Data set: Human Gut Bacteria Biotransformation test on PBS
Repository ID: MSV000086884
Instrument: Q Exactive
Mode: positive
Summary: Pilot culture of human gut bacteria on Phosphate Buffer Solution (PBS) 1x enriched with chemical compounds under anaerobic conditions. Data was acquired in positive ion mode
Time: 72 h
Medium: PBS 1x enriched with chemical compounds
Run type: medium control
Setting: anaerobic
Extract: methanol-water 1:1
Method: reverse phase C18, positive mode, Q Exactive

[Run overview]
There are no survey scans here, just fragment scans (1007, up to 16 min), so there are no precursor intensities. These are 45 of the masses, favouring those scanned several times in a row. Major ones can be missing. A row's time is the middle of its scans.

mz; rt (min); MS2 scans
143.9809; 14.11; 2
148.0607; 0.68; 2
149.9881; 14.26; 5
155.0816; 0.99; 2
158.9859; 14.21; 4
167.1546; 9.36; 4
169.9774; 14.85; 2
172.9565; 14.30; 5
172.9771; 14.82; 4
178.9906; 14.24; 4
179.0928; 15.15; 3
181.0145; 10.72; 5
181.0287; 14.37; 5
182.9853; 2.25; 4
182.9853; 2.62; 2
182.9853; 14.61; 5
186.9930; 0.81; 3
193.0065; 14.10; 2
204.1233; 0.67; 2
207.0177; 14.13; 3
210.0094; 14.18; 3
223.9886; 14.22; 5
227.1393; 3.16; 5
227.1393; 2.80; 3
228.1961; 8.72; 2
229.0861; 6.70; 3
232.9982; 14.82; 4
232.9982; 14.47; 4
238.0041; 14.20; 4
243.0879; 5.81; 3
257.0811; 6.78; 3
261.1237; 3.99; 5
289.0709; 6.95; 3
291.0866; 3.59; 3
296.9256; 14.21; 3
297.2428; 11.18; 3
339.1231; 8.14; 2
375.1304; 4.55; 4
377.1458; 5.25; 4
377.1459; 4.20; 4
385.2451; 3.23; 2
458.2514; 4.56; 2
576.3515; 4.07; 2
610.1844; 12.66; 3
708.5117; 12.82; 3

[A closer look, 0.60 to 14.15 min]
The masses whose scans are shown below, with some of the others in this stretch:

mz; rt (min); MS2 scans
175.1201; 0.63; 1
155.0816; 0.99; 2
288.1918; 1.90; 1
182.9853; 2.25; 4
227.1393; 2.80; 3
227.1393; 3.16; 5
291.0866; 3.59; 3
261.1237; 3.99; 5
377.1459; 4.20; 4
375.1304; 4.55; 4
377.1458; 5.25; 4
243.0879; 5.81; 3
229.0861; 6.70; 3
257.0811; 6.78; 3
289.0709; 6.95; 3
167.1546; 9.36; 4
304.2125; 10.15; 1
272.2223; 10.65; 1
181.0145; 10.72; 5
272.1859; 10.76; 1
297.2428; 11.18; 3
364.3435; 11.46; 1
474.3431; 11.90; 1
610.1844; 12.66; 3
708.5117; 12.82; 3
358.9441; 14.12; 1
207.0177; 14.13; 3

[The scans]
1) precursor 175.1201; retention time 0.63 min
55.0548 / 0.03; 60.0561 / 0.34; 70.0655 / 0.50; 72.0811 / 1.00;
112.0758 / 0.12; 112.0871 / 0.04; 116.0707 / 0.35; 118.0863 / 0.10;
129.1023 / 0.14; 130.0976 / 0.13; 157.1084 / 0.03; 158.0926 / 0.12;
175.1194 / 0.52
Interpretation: Neutral losses: NH3 to 158.0926, CH3NO to 130.0976.

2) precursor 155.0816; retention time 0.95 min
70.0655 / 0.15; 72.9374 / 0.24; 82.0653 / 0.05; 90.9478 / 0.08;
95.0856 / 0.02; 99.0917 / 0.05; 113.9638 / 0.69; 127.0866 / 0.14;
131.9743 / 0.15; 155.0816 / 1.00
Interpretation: The ion is C7H11N2O2+.

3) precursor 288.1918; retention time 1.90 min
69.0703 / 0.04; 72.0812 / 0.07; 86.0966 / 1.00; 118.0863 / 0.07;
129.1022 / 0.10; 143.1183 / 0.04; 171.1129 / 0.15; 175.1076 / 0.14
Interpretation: [M+H]+ of C13H25N3O4; a weak lead is Ile-Gly-Val, CCC(C)C(N)C(=O)NCC(=O)NC(C(=O)O)C(C)C or something close to it. Class: Polypeptides.
Peaks:
69.0703 C5H9+
72.0812 C4H10N+
86.0966 C5H12N+
118.0863 C5H12NO2+ (C8H14N2O2 lost)
129.1022 C6H13N2O+ (C7H13NO3 lost)
171.1129 C8H15N2O2+ (C5H11NO2 lost)
175.1076 C7H15N2O3+ (C6H11NO lost)

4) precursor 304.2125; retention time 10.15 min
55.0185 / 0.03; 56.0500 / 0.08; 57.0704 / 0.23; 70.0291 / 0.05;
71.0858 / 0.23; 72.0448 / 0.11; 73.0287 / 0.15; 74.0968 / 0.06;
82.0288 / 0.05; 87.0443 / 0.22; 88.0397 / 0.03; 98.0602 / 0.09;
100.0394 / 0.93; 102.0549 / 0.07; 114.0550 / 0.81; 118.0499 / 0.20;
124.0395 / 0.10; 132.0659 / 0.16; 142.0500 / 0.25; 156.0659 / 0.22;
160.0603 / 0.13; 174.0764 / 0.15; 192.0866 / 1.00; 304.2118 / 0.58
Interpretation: Likely formula C15H29NO5 ([M+H]+, ion C15H30NO5+).
Peaks:
56.0500 C3H6N+
57.0704 C4H9+
70.0291 C3H4NO+
71.0858 C5H11+
72.0448 C3H6NO+
73.0287 C3H5O2+
74.0968 C4H12N+
82.0288 C4H4NO+
87.0443 C4H7O2+
98.0602 C5H8NO+
100.0394 C4H6NO2+
102.0549 C4H8NO2+
114.0550 C5H8NO2+ (C10H22O3 lost)
118.0499 C4H8NO3+ (C11H22O2 lost)
124.0395 C6H6NO2+
132.0659 C5H10NO3+ (C10H20O2 lost)
142.0500 C6H8NO3+
156.0659 C7H10NO3+
160.0603 C6H10NO4+ (C9H20O lost)
174.0764 C7H12NO4+ (C8H18O lost)
192.0866 C7H14NO5+ (C8H16 lost)
304.2118 precursor

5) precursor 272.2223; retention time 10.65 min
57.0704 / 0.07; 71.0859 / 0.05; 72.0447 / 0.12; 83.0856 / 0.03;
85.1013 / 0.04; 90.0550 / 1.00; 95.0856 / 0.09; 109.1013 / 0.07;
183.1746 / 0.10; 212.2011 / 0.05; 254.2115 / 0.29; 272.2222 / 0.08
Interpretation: [M+H]+ of C15H29NO3; probably 3-(dodecanoylamino)propanoic acid, CCCCCCCCCCCC(=O)NCCC(=O)O or a near isomer.
Peaks:
57.0704 C4H9+
71.0859 C5H11+
72.0447 C3H6NO+
90.0550 C3H8NO2+ (C12H22O lost)
95.0856 C7H11+ (C8H19NO3 lost)
109.1013 C8H13+ (C7H17NO3 lost)
183.1746 C12H23O+ (C3H7NO2 lost)
212.2011 C13H26NO+ (C2H4O2 lost)
254.2115 C15H28NO2+ (H2O lost)
272.2222 precursor

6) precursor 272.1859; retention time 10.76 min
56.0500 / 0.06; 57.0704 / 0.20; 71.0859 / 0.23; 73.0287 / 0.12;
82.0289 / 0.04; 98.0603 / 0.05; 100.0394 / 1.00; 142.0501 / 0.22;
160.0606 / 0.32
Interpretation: Likely formula C14H25NO4 ([M+H]+, ion C14H26NO4+).
Peaks:
56.0500 C3H6N+
57.0704 C4H9+
71.0859 C5H11+
73.0287 C3H5O2+ (C11H21NO2 lost)
98.0603 C5H8NO+ (C9H18O3 lost)
100.0394 C4H6NO2+ (C10H20O2 lost)
142.0501 C6H8NO3+ (C8H18O lost)
160.0606 C6H10NO4+ (C8H16 lost)

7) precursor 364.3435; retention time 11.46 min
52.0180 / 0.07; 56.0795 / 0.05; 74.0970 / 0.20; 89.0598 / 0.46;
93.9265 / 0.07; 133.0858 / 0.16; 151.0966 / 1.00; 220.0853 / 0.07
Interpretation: Likely formula C20H42O4 ([M+NH4]+, ion C20H46NO4+).
Peaks:
151.0966 C6H15O4+
Chance of each structure for C20H42O4 [M+NH4]+:
2-[2-(2-tetradecoxyethoxy)ethoxy]ethanol, CCCCCCCCCCCCCCOCCOCCOCCO 0.51
2-[2-(2-tetradecan-2-yloxyethoxy)ethoxy]ethanol, CCCCCCCCCCCCC(C)OCCOCCOCCO 0.05
none of these 0.44

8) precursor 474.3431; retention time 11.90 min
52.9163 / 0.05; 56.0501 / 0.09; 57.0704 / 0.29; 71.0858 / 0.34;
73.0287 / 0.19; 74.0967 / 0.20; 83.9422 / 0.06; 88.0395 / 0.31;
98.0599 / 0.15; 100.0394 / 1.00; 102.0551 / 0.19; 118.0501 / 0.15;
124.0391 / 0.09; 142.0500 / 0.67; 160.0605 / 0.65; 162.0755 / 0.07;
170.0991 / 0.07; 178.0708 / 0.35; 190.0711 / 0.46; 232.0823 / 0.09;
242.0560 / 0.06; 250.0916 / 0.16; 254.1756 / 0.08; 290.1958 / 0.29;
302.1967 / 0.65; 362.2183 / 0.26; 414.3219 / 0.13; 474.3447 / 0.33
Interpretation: Likely formula C25H47NO7 ([M+H]+, ion C25H48NO7+).
Peaks:
56.0501 C3H6N+
57.0704 C4H9+
71.0858 C5H11+
73.0287 C3H5O2+
74.0967 C4H12N+
88.0395 C3H6NO2+
98.0599 C5H8NO+
100.0394 C4H6NO2+
102.0551 C4H8NO2+
118.0501 C4H8NO3+
124.0391 C6H6NO2+
142.0500 C6H8NO3+
160.0605 C6H10NO4+
162.0755 C6H12NO4+
178.0708 C6H12NO5+
190.0711 C7H12NO5+
232.0823 C9H14NO6+
250.0916 C9H16NO7+
254.1756 C14H24NO3+
290.1958 C14H28NO5+ (C11H20O2 lost)
302.1967 C15H28NO5+ (C10H20O2 lost)
362.2183 C17H32NO7+ (C8H16 lost)
414.3219 C23H44NO5+ (C2H4O2 lost)
474.3447 precursor

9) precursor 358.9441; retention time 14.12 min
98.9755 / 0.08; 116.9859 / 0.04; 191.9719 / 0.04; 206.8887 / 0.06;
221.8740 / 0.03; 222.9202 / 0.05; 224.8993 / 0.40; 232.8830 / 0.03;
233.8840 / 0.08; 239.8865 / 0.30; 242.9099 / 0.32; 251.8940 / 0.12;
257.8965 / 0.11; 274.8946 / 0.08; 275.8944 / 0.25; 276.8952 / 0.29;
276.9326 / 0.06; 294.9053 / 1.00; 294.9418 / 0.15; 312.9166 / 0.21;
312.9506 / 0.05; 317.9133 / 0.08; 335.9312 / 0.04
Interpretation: Likely inorganic or metal-containing ion.

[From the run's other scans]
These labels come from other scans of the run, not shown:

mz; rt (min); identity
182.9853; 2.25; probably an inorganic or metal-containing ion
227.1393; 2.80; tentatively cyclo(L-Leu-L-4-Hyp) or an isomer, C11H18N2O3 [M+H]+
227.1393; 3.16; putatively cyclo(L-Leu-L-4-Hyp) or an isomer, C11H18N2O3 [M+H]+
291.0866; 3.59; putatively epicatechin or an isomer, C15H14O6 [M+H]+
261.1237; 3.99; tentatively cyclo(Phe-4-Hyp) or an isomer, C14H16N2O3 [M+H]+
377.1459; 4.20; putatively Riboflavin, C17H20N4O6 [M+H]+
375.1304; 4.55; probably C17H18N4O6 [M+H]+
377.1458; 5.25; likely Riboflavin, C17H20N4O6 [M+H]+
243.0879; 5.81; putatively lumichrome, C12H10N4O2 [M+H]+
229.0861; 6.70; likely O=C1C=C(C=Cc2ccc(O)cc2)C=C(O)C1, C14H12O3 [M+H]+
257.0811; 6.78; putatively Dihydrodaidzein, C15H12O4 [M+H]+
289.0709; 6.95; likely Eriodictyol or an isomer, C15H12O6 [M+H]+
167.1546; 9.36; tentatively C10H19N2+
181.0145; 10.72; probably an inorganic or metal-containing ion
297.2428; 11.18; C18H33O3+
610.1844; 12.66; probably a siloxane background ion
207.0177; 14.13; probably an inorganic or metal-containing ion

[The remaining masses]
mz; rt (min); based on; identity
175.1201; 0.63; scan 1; unknown
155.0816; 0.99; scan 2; probably C7H11N2O2+
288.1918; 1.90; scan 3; tentatively Ile-Gly-Val or an isomer, C13H25N3O4 [M+H]+
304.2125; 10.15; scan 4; probably C15H29NO5 [M+H]+
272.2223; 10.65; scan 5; likely 3-(dodecanoylamino)propanoic acid or an isomer, C15H29NO3 [M+H]+
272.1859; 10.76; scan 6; probably C14H25NO4 [M+H]+
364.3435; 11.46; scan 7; probably C20H42O4 [M+NH4]+
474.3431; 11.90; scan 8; probably C25H47NO7 [M+H]+
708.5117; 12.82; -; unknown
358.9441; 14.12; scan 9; probably an inorganic or metal-containing ion